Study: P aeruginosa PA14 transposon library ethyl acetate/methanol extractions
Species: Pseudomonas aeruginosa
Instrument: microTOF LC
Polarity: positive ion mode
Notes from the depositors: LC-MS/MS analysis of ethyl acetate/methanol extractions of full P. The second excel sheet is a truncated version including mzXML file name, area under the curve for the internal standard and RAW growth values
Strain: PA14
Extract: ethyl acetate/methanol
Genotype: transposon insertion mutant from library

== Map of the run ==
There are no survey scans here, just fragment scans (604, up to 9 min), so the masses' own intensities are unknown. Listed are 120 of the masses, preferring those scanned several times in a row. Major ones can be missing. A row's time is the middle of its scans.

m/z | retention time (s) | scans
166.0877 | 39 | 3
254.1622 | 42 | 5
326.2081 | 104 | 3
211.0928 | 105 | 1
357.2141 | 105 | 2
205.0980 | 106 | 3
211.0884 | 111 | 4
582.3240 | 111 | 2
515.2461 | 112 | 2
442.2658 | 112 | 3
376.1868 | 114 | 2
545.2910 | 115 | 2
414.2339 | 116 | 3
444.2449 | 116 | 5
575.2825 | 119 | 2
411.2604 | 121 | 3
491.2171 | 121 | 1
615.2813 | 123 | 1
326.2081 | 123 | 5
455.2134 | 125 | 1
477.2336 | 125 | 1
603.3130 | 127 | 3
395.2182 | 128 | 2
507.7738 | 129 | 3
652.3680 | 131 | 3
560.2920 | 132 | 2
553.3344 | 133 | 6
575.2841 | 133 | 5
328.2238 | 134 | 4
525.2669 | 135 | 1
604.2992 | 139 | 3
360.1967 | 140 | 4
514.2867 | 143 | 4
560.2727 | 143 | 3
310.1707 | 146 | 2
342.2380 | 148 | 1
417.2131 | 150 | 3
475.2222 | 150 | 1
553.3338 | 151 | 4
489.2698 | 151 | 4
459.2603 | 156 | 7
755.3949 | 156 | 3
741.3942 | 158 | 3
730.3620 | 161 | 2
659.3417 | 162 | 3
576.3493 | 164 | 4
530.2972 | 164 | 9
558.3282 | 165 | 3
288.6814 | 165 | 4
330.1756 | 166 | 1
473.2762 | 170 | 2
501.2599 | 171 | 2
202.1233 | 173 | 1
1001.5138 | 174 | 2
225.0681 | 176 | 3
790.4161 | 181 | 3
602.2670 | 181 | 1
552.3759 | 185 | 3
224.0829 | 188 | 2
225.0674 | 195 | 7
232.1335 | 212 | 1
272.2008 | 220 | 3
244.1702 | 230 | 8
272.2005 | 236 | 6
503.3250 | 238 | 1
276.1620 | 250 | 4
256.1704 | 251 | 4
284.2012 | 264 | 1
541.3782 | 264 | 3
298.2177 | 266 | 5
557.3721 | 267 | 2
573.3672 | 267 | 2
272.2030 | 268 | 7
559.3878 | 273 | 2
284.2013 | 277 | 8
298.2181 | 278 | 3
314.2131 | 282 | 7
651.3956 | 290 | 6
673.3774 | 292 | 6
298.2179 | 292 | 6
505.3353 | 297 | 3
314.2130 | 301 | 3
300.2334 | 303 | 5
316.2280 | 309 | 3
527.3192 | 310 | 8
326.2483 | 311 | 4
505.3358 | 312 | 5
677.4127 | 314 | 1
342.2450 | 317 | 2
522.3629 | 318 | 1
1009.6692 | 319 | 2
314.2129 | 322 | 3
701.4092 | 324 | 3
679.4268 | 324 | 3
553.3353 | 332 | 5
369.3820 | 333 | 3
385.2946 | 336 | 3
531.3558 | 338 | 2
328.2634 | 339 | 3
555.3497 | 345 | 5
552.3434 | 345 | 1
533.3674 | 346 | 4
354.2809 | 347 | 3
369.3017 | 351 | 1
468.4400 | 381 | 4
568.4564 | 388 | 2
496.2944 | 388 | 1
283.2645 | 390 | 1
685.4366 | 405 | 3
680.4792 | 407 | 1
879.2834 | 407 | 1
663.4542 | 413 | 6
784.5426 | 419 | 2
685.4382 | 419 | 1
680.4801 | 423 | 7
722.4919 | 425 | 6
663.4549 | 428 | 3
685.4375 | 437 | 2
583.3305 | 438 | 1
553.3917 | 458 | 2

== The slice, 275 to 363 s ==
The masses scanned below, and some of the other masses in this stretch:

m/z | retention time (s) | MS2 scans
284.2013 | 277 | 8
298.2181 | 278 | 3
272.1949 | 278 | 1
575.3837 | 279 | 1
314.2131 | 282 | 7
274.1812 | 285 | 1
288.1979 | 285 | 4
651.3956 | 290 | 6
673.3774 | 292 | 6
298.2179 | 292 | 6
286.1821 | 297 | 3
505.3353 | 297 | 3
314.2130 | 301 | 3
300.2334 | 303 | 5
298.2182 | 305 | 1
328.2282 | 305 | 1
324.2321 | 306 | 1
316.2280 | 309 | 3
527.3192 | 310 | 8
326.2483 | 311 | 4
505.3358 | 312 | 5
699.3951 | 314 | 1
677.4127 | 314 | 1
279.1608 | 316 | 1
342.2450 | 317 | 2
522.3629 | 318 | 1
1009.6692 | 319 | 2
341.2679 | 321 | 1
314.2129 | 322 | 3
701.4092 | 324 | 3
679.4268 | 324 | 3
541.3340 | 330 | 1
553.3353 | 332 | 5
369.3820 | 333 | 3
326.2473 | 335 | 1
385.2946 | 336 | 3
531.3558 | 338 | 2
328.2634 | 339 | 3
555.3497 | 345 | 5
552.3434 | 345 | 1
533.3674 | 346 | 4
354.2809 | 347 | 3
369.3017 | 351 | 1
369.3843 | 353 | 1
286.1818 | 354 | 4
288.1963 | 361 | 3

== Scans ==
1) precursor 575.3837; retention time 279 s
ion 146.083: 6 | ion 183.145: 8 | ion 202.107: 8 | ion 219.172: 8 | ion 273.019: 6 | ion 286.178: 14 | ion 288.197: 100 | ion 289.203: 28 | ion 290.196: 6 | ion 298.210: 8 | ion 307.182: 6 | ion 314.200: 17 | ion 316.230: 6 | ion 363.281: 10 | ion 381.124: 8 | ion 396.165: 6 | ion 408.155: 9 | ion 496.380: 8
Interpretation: Best ion formula, uncertain: C36H51N2O4+. This ion alone may not settle the call.
Peak formulas, by exact mass:
363.281 = C25H35N2+
316.230 = C20H30NO2+
307.182 = C20H23N2O+
288.197 = C18H26NO2+
286.178 = C18H24NO2+
202.107 = C9H16NO4+

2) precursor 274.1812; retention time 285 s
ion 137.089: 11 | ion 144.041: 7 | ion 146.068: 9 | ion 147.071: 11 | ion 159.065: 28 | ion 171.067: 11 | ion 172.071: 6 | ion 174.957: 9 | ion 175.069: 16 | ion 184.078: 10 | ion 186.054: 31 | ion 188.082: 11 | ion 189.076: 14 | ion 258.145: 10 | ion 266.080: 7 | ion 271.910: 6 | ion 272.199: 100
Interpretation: Composition C17H24NO2+; not identified further. This scan alone may not settle the call. Some main peaks are unassigned, so the spectrum may be mixed.

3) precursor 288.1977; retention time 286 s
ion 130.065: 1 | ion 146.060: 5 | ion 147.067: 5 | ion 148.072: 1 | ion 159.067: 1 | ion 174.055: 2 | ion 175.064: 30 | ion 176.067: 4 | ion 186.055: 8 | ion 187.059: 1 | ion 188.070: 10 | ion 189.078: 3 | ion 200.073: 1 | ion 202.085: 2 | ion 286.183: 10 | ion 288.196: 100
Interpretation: Probably not a sample metabolite as such: calcium adduct ion, CaC17H30N+.

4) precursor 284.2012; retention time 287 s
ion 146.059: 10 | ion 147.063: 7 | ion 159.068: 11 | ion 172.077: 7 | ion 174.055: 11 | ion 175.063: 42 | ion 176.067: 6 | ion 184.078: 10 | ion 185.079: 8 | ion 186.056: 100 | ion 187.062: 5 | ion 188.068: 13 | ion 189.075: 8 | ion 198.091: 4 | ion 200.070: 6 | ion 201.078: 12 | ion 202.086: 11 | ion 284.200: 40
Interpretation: Probably not a sample metabolite as such: calcium adduct ion, CaC13H30N3O+.

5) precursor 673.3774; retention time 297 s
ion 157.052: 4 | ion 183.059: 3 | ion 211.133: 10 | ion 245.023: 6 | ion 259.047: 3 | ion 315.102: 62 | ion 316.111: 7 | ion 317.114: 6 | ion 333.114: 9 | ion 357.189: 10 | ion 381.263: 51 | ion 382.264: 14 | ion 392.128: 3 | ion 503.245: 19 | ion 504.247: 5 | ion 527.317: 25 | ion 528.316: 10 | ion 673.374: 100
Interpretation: Tentatively Rha-Rha-C10-C10, CCCCCCCC(CC(=O)O)OC(=O)CC(CCCCCCC)OC1OC(C)C(O)C(O)C1OC1OC(C)C(O)C(O)C1O or a related isomer (C32H58O13, [M+Na]+). Class: Fatty Acyls.
Peak formulas, by exact mass:
673.374 = C32H58NaO13+ precursor
527.317 = C26H48NaO9+
259.047 = C10H11O8+
211.133 = C12H19O3+

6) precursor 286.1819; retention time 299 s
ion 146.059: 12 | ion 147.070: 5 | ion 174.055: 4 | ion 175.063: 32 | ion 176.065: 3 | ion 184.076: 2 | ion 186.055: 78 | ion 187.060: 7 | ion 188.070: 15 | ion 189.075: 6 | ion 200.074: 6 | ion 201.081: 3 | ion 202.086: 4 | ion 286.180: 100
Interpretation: Probably not a sample metabolite as such: calcium adduct ion, CaC15H29NNa+.

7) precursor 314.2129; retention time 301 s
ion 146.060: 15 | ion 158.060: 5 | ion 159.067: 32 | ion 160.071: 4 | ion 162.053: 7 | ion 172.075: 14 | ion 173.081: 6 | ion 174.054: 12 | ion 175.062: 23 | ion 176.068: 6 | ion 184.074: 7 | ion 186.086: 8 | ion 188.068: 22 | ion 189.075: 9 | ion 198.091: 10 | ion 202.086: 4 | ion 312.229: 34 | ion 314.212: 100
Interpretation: Ion C20H28NO2+, likely [M+H]+ of C20H27NO2; structure open.
Peak formulas, by exact mass:
314.212 = C20H28NO2+ precursor
202.086 = C12H12NO2+
198.091 = C13H12NO+
174.054 = C10H8NO2+
172.075 = C11H10NO+
162.053 = C9H8NO2+
158.060 = C10H8NO+
146.060 = C9H8NO+
Chance of each structure for C20H27NO2 [M+H]+:
1-hydroxy-2-[(Z)-undec-4-enyl]quinolin-4-one, CCCCCCC=CCCCc1cc(=O)c2ccccc2n1O, p=0.07
1-methoxy-3-methyl-2-[(E)-non-2-enyl]quinolin-4-one, CCCCCCC=CCc1c(C)c(=O)c2ccccc2n1OC, p=0.05
other, p=0.88

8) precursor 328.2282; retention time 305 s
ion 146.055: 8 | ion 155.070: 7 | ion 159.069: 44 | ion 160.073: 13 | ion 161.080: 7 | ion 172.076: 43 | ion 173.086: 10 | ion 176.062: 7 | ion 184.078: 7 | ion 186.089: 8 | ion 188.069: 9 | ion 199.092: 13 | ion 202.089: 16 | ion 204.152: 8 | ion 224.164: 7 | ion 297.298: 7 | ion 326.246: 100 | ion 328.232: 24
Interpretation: Ion C21H30NO2+, likely [M+H]+ of C21H29NO2; structure open.

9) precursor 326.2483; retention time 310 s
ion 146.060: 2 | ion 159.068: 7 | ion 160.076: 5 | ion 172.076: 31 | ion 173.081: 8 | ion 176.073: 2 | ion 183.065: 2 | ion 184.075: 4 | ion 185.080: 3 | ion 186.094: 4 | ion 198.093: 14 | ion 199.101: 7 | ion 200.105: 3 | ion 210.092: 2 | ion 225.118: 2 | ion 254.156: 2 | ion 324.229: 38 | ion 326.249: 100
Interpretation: Ion C22H32NO+, likely [M+H]+ of C22H31NO; structure open. Class: Quinolines and derivatives.
Peak formulas, by exact mass:
326.249 = C22H32NO+ precursor
254.156 = C17H20NO+ loss of C5H12
198.093 = C13H12NO+
184.075 = C12H10NO+
172.076 = C11H10NO+
160.076 = C10H10NO+
146.060 = C9H8NO+

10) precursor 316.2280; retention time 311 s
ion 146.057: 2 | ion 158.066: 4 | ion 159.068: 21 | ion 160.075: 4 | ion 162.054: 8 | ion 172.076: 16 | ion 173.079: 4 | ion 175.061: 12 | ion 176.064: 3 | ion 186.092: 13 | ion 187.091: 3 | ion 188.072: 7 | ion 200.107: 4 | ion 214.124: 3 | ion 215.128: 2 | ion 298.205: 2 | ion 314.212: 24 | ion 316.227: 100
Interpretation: Best ion formula, uncertain: C20H30NO2+.
Peak formulas, by exact mass:
316.227 = C20H30NO2+ precursor
214.124 = C14H16NO+
200.107 = C13H14NO+
188.072 = C11H10NO2+
186.092 = C12H12NO+
172.076 = C11H10NO+
162.054 = C9H8NO2+
160.075 = C10H10NO+

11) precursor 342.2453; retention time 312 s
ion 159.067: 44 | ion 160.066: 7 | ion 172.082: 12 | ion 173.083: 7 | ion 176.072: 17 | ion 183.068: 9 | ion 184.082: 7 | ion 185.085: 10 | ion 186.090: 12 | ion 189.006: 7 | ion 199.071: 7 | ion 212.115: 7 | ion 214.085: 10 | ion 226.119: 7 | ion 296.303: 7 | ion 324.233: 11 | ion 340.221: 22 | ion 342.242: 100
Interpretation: Best ion formula, uncertain: C22H32NO2+. This scan alone may not settle the call.

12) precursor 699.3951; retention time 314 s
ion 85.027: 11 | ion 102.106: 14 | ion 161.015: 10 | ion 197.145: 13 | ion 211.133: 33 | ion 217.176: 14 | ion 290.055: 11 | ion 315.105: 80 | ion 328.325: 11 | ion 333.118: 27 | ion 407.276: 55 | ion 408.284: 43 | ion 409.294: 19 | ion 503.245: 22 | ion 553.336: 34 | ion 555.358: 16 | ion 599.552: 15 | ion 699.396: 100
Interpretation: Ion C34H60NaO13+, likely [M+Na]+ of C34H60O13; structure open. Class: Fatty Acyls.
Peak formulas, by exact mass:
699.396 = C34H60NaO13+ precursor
555.358 = C30H51O9+
553.336 = C28H50NaO9+
211.133 = C12H19O3+
Chance of each structure for C34H60O13 [M+Na]+:
CCCCCCCC=CC(CC(=O)O)OC(=O)CC(CCCCCCC)OC1OC(C)C(O)C(O)C1OC1OC(C)C(O)C(O)C1O (in silico), p=0.12
other, p=0.88

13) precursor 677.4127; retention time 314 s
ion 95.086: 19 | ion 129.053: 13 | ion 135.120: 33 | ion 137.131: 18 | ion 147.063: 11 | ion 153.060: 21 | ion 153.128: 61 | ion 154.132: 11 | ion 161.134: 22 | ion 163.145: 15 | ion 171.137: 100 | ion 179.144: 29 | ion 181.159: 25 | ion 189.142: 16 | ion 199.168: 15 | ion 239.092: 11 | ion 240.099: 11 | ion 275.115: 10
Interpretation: Comes out with scan 12, and the two masses fit one molecule, C34H60O13, as [M+Na]+ there and [M+H]+ here. The ion is then C34H61O13+.
Peak formulas, by exact mass:
275.115 = C12H19O7+
239.092 = C12H15O5+
199.168 = C12H23O2+
181.159 = C12H21O+
179.144 = C12H19O+
171.137 = C10H19O2+
161.134 = C12H17+
153.128 = C10H17O+
147.063 = C6H11O4+
137.131 = C10H17+
129.053 = C6H9O3+
95.086 = C7H11+
Chance of each structure for C34H60O13 [M+H]+:
CCCCCC=CCCC(CC(=O)OC(CCCCCCC)CC(=O)O)OC1OC(C)C(O)C(O)C1OC1OC(C)C(O)C(O)C1O, p=0.20
CCCCCCC=CCC(CC(=O)O)OC(=O)CC(CCCCCCC)OC1OC(C)C(O)C(O)C1OC1OC(C)C(O)C(O)C1O, p=0.07
other, p=0.73

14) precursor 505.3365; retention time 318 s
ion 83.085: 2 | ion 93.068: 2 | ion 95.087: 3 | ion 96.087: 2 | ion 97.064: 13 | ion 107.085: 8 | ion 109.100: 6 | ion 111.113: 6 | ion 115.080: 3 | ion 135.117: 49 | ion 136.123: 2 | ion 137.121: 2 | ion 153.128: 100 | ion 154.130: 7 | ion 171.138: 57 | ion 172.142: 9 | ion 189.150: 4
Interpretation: Likely Rha-C10-C10, CCCCCCCC(CC(=O)O)OC(=O)CC(CCCCCCC)OC1OC(C)C(O)C(O)C1O or a close isomer (C26H48O9, [M+H]+).
Peak formulas, by exact mass:
171.138 = C10H19O2+
153.128 = C10H17O+
135.117 = C10H15+
109.100 = C8H13+
107.085 = C8H11+
97.064 = C6H9O+

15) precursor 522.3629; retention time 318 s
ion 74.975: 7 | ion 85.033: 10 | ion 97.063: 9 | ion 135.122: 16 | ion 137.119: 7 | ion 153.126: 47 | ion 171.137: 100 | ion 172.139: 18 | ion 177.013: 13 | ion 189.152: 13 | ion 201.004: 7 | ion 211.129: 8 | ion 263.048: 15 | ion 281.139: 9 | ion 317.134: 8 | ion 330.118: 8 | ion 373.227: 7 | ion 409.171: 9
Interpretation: Tentatively Rha-C10-C10, CCCCCCCC(CC(=O)O)OC(=O)CC(CCCCCCC)OC1OC(C)C(O)C(O)C1O or a related isomer (C26H48O9, [M+NH4]+).
Peak formulas, by exact mass:
281.139 = C15H21O5+
201.004 = C7H5O7+
171.137 = C10H19O2+
153.126 = C10H17O+

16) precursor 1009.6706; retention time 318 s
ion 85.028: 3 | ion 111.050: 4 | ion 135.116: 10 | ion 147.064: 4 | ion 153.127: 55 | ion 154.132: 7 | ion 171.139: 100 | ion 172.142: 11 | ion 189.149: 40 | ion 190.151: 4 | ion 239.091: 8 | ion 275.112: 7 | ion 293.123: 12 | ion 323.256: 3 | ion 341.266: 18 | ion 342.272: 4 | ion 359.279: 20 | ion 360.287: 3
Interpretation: Appears at about the same time as scan 15, and together they fit one molecule, C26H48O9, as [M+NH4]+ there and [2M+H]+ here. Tentatively Rha-C10-C10, CCCCCCCC(CC(=O)O)OC(=O)CC(CCCCCCC)OC1OC(C)C(O)C(O)C1O or a related isomer (C26H48O9, [2M+H]+). Class: Fatty Acyls. This ion alone may not settle the call.
Peak formulas, by exact mass:
359.279 = C20H39O5+
341.266 = C20H37O4+
293.123 = C12H21O8+
275.112 = C12H19O7+
239.091 = C12H15O5+
189.149 = C10H21O3+
171.139 = C10H19O2+
153.127 = C10H17O+
147.064 = C6H11O4+
135.116 = C10H15+

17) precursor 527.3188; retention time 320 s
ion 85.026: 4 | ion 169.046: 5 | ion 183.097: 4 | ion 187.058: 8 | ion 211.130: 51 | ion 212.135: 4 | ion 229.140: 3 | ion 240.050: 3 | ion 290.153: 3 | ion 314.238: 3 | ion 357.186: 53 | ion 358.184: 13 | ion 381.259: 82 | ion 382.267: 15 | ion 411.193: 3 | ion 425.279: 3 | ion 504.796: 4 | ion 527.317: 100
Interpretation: Elutes with scan 14, and together they fit one molecule, C26H48O9, as [M+H]+ there and [M+Na]+ here. Likely Rha-C10-C10, CCCCCCCC(CC(=O)O)OC(=O)CC(CCCCCCC)OC1OC(C)C(O)C(O)C1O or a close isomer (C26H48O9, [M+Na]+). Class: Fatty Acyls.
Peak formulas, by exact mass:
527.317 = C26H48NaO9+ precursor
425.279 = C20H41O9+
381.259 = C20H38NaO5+
357.186 = C16H30NaO7+
229.140 = C10H22NaO4+
211.130 = C10H20NaO3+
187.058 = C6H12NaO5+
183.097 = C8H16NaO3+
169.046 = C6H10NaO4+
85.026 = C2H6NaO2+

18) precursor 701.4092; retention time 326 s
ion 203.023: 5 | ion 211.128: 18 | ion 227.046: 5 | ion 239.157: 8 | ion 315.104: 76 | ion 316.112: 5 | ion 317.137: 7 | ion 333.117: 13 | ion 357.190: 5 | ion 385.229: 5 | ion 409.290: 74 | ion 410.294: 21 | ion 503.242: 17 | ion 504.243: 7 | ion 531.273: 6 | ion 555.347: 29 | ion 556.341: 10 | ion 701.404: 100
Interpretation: Tentatively CCCCCCCCCC(CC(=O)O)OC(=O)CC(CCCCCCC)OC1OC(C)C(O)C(O)C1OC1OC(C)C(O)C(O)C1O or a related isomer (C34H62O13, [M+Na]+). Class: Fatty Acyls.
Peak formulas, by exact mass:
701.404 = C34H62NaO13+ precursor
555.347 = C28H52NaO9+
531.273 = C24H44NaO11+
503.242 = C22H40NaO11+
211.128 = C10H20NaO3+
Chance of each structure for C34H62O13 [M+Na]+:
CCCCCCCCCC(CC(=O)O)OC(=O)CC(CCCCCCC)OC1OC(C)C(O)C(O)C1OC1OC(C)C(O)C(O)C1O, p=0.38
other, p=0.62

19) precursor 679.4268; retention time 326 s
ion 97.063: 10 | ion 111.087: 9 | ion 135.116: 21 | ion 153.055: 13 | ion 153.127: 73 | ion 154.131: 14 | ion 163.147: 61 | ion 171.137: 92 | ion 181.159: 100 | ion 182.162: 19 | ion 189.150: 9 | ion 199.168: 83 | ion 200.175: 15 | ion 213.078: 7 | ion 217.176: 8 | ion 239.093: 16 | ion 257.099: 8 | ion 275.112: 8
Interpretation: Appears at about the same time as scan 18, and the two masses fit one molecule, C34H62O13, as [M+Na]+ there and [M+H]+ here. Without that clue: Tentatively CCCCCCCCCC(CC(=O)OC(CCCCCCC)CC(=O)O)OC1OC(C)C(O)C(O)C1OC1OC(C)C(O)C(O)C1O or a related isomer (C34H62O13, [M+H]+). Class: Fatty Acyls.
Peak formulas, by exact mass:
275.112 = C12H19O7+
257.099 = C19H13O+
239.093 = C12H15O5+
213.078 = C10H13O5+
199.168 = C12H23O2+
189.150 = C10H21O3+
181.159 = C12H21O+
171.137 = C10H19O2+
163.147 = C12H19+
153.127 = C10H17O+
153.055 = C8H9O3+
135.116 = C10H15+
97.063 = C6H9O+
Chance of each structure for C34H62O13 [M+H]+:
CCCCCCCCCC(CC(=O)OC(CCCCCCC)CC(=O)O)OC1OC(C)C(O)C(O)C1OC1OC(C)C(O)C(O)C1O, p=0.17
CCCCCCCCCC(CC(=O)O)OC(=O)CC(CCCCCCC)OC1OC(C)C(O)C(O)C1OC1OC(C)C(O)C(O)C1O, p=0.14
other, p=0.69

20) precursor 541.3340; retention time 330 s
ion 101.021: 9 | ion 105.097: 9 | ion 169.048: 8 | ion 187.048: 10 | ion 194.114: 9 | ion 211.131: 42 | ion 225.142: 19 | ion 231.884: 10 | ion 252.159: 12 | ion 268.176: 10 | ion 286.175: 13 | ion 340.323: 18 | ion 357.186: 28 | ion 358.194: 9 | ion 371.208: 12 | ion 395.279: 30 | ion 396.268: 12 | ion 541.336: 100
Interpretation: Ion C27H50NaO9+, likely [M+Na]+ of C27H50O9; structure open. This scan alone may not settle the call.
Peak formulas, by exact mass:
541.336 = C27H50NaO9+ precursor
357.186 = C16H30NaO7+
101.021 = C2H6NaO3+
Chance of each structure for C27H50O9 [M+Na]+:
CCCCCCCCC(CC(=O)OC(CCCCCCC)CC(=O)O)OC1OC(C)C(O)C(O)C1O, p=0.06
CCCCCCCCC(CC(=O)O)OC(=O)CC(CCCCCCC)OC1OC(C)C(O)C(O)C1O (in silico), p=0.05
other, p=0.89

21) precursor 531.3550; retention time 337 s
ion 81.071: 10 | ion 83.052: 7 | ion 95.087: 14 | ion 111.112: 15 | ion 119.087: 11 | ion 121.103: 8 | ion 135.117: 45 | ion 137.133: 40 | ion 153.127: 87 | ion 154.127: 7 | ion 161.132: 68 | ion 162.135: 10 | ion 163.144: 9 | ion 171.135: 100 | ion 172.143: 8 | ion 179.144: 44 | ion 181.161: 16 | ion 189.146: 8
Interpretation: Composition C28H51O9+; not identified further. Class: Fatty Acyls.
Peak formulas, by exact mass:
179.144 = C12H19O+
161.132 = C12H17+
153.127 = C10H17O+
137.133 = C10H17+
135.117 = C10H15+
121.103 = C9H13+
119.087 = C9H11+
95.087 = C7H11+
81.071 = C6H9+

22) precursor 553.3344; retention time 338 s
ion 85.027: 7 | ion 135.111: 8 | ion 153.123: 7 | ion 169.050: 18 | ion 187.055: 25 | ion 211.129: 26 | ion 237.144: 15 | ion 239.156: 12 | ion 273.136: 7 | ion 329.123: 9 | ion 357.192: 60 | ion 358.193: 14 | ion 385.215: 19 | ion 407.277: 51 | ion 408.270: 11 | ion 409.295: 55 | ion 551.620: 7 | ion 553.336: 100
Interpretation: Ion C28H50NaO9+, likely [M+Na]+ of C28H50O9; structure open. Class: Fatty Acyls. This scan alone may not settle the call.
Peak formulas, by exact mass:
553.336 = C28H50NaO9+ precursor
407.277 = C22H40NaO5+
273.136 = C13H21O6+
237.144 = C12H22NaO3+
211.129 = C10H20NaO3+
169.050 = C8H9O4+
153.123 = C8H18NaO+
Chance of each structure for C28H50O9 [M+Na]+:
CCCCCCC=CCC(CC(=O)OC(CCCCCCC)CC(=O)O)OC1OC(C)C(O)C(O)C1O, p=0.11
CCCCCCCC=CC(CC(=O)O)OC(=O)CC(CCCCCCC)OC1OC(C)C(O)C(O)C1O (in silico), p=0.10
other, p=0.79

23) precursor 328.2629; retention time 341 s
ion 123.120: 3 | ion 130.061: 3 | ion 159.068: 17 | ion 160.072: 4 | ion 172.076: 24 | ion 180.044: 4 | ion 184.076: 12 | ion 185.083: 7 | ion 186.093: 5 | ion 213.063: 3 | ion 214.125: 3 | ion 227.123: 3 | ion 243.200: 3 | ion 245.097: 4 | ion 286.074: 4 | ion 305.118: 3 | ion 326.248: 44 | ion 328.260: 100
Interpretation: Composition C22H34NO+; not identified further.

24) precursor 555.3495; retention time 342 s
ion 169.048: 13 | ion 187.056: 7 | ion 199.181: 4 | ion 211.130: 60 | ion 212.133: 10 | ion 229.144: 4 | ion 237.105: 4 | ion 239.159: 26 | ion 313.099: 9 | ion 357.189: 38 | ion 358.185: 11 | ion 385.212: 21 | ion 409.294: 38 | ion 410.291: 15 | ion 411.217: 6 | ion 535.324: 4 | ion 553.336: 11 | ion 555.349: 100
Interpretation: Ion C28H52NaO9+, likely [M+Na]+ of C28H52O9; structure open. This scan alone may not settle the call.
Peak formulas, by exact mass:
555.349 = C28H52NaO9+ precursor
239.159 = C12H24NaO3+
229.144 = C12H21O4+
211.130 = C10H20NaO3+
Chance of each structure for C28H52O9 [M+Na]+:
CCCCCCCCCC(CC(=O)O)OC(=O)CC(CCCCCCC)OC1OC(C)C(O)C(O)C1O, p=0.34
CCCCCCCCCC(CC(=O)OC(CCCCCCC)CC(=O)O)OC1OC(C)C(O)C(O)C1O, p=0.11
other, p=0.55

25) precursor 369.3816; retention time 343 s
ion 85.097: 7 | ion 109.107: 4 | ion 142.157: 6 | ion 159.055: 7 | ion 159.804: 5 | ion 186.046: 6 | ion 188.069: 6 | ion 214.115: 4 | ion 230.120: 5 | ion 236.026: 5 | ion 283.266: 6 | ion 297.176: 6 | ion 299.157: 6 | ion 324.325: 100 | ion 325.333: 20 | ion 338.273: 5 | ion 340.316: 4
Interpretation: Tentatively Stearamidopropyl dimethylamine, CCCCCCCCCCCCCCCCCC(=O)NCCCN(C)C or a related isomer (C23H48N2O, [M+H]+). This scan alone may not settle the call.
Peak formulas, by exact mass:
324.325 = C21H42NO+ loss of C2H7N
142.157 = C9H20N+

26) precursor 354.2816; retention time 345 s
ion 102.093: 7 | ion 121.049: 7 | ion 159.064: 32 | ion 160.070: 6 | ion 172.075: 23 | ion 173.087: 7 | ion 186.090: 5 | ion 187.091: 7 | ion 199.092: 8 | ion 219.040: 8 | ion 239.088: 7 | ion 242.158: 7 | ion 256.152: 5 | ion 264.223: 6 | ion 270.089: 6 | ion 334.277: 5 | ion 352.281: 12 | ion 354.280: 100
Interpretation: Best ion formula, uncertain: C24H36NO+. This scan alone may not settle the call.

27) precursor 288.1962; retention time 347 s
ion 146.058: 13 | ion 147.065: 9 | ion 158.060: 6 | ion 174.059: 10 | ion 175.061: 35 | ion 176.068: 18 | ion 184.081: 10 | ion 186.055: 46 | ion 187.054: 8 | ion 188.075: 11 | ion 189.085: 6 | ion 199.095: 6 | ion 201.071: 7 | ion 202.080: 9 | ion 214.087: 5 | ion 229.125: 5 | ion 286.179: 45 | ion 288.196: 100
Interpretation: Best ion formula, uncertain: C18H26NO2+. This scan alone may not settle the call.

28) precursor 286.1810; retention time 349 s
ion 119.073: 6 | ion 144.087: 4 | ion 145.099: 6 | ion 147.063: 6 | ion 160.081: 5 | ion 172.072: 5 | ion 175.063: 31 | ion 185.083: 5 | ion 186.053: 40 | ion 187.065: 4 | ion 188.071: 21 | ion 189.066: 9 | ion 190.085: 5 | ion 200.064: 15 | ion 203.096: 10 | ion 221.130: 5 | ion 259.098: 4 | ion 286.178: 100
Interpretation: Best ion formula, uncertain: C18H24NO2+.
Peak formulas, by exact mass:
286.178 = C18H24NO2+ precursor
221.130 = C17H17+
190.085 = C11H12NO2+ loss of C7H12
188.071 = C11H10NO2+ loss of C7H14
186.053 = C11H8NO2+
Chance of each structure for C18H23NO2 [M+H]+:
1-hydroxy-2-(non-1-en-1-yl)quinolin-4-one, CCCCCCCC=Cc1cc(=O)c2ccccc2n1O, p=0.22
other, p=0.78

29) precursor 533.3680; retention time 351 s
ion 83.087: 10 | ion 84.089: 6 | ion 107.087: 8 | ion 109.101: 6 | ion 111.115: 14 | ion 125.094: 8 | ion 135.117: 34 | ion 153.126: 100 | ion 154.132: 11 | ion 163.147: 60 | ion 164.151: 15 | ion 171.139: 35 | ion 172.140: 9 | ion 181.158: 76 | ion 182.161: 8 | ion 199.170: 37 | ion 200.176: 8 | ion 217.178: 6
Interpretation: Comes out with scan 24, and together they fit one molecule, C28H52O9, as [M+Na]+ there and [M+H]+ here. Tentatively CCCCCCCCCC(CC(=O)OC(CCCCCCC)CC(=O)O)OC1OC(C)C(O)C(O)C1O or a related isomer (C28H52O9, [M+H]+). Class: Fatty Acyls.
Peak formulas, by exact mass:
217.178 = C12H25O3+
199.170 = C12H23O2+
181.158 = C12H21O+
171.139 = C10H19O2+
163.147 = C12H19+
153.126 = C10H17O+
135.117 = C10H15+
111.115 = C8H15+
109.101 = C8H13+
107.087 = C8H11+
83.087 = C6H11+
Chance of each structure for C28H52O9 [M+H]+:
CCCCCCCCCC(CC(=O)OC(CCCCCCC)CC(=O)O)OC1OC(C)C(O)C(O)C1O, p=0.26
CCCCCCCCCC(CC(=O)O)OC(=O)CC(CCCCCCC)OC1OC(C)C(O)C(O)C1O, p=0.18
other, p=0.56

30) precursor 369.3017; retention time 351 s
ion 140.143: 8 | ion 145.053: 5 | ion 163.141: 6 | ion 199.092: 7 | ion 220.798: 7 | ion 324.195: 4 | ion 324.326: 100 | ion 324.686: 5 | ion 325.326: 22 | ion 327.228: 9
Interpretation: Best ion formula, uncertain: C22H41O4+. This ion alone may not settle the call. Some main peaks are unassigned, so the spectrum may be mixed.

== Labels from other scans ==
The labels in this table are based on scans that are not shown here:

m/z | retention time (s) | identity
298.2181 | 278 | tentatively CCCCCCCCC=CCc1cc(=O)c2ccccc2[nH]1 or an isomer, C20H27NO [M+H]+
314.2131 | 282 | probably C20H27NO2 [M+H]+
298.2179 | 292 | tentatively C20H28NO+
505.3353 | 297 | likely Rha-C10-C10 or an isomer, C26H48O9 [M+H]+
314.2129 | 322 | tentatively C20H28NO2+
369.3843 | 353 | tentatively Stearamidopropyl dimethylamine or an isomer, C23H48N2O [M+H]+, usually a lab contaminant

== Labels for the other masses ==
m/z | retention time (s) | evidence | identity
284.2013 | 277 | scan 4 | probably a calcium adduct ion
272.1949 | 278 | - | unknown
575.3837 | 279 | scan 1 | tentatively C36H51N2O4+
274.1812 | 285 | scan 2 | probably C17H24NO2+ (the spectrum may be mixed)
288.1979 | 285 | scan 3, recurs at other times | probably a calcium adduct ion (perhaps background, or a peak's tail)
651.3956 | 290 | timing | probably [M+H]+ of the molecule that gives 673.3774 (tentatively Rha-Rha-C10-C10 or an isomer)
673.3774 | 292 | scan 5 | tentatively Rha-Rha-C10-C10 or an isomer, C32H58O13 [M+Na]+
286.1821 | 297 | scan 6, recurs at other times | probably a calcium adduct ion (perhaps background, or a peak's tail)
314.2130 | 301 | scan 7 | probably C20H27NO2 [M+H]+
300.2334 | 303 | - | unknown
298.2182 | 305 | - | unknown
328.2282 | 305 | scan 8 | probably C21H29NO2 [M+H]+
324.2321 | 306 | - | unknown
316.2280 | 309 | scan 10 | tentatively C20H30NO2+
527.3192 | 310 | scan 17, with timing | probably [M+Na]+ of the molecule that gives 505.3358 (likely Rha-C10-C10 or an isomer)
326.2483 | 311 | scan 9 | probably C22H31NO [M+H]+
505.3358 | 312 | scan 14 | likely Rha-C10-C10 or an isomer, C26H48O9 [M+H]+
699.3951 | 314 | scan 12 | probably C34H60O13 [M+Na]+
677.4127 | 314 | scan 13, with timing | probably [M+H]+ of the molecule that gives 699.3951 (C34H60O13)
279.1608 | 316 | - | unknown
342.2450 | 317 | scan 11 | tentatively C22H32NO2+
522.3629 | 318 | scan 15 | tentatively Rha-C10-C10 or an isomer, C26H48O9 [M+NH4]+
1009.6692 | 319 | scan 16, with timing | probably [2M+H]+ of the molecule that gives 522.3629 (tentatively Rha-C10-C10 or an isomer)
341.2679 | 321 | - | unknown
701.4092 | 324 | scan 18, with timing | tentatively CCCCCCCCCC(CC(=O)O)OC(=O)CC(CCCCCCC)OC1OC(C)C(O)C(O)C1OC1OC(C)C(O)C(O)C1O or an isomer, C34H62O13 [M+Na]+, though it may just be [M+Na]+ of the molecule that gives 679.4268 (C34H62O13)
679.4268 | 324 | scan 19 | tentatively CCCCCCCCCC(CC(=O)OC(CCCCCCC)CC(=O)O)OC1OC(C)C(O)C(O)C1OC1OC(C)C(O)C(O)C1O or an isomer, C34H62O13 [M+H]+
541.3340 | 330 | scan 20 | probably C27H50O9 [M+Na]+
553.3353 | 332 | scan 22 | probably C28H50O9 [M+Na]+
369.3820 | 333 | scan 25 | tentatively Stearamidopropyl dimethylamine or an isomer, C23H48N2O [M+H]+, usually a lab contaminant
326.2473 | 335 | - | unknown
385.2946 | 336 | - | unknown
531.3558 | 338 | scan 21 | C28H51O9+
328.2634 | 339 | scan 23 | probably C22H34NO+
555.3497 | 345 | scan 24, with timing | probably [M+Na]+ of the molecule that gives 533.3674 (C28H52O9)
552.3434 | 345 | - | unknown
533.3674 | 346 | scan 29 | tentatively CCCCCCCCCC(CC(=O)OC(CCCCCCC)CC(=O)O)OC1OC(C)C(O)C(O)C1O or an isomer, C28H52O9 [M+H]+
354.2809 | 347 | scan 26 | tentatively C24H36NO+
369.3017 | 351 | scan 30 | tentatively C22H41O4+ (the spectrum may be mixed)
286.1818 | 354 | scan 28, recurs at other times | tentatively C18H24NO2+ (perhaps background, or a peak's tail)
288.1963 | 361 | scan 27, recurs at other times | tentatively C18H26NO2+ (perhaps background, or a peak's tail)

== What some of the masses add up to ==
- At 292 s, 2 masses probably come from one molecule, tentatively Rha-Rha-C10-C10 or an isomer (C32H58O13): 673.3774 [M+Na]+ and 651.3956 [M+H]+.
- At 312 s, 2 masses probably come from one molecule, likely Rha-C10-C10 or an isomer (C26H48O9): 505.3358 [M+H]+ and 527.3192 [M+Na]+.
- At 314 s, 2 masses probably come from one molecule, C34H60O13: 699.3951 [M+Na]+ and 677.4127 [M+H]+.
- At 318 s, 2 masses probably come from one molecule, tentatively Rha-C10-C10 or an isomer (C26H48O9): 522.3629 [M+NH4]+ and 1009.6692 [2M+H]+.
- At 346 s, 2 masses probably come from one molecule, tentatively CCCCCCCCCC(CC(=O)OC(CCCCCCC)CC(=O)O)OC1OC(C)C(O)C(O)C1O or an isomer (C28H52O9): 533.3674 [M+H]+ and 555.3497 [M+Na]+.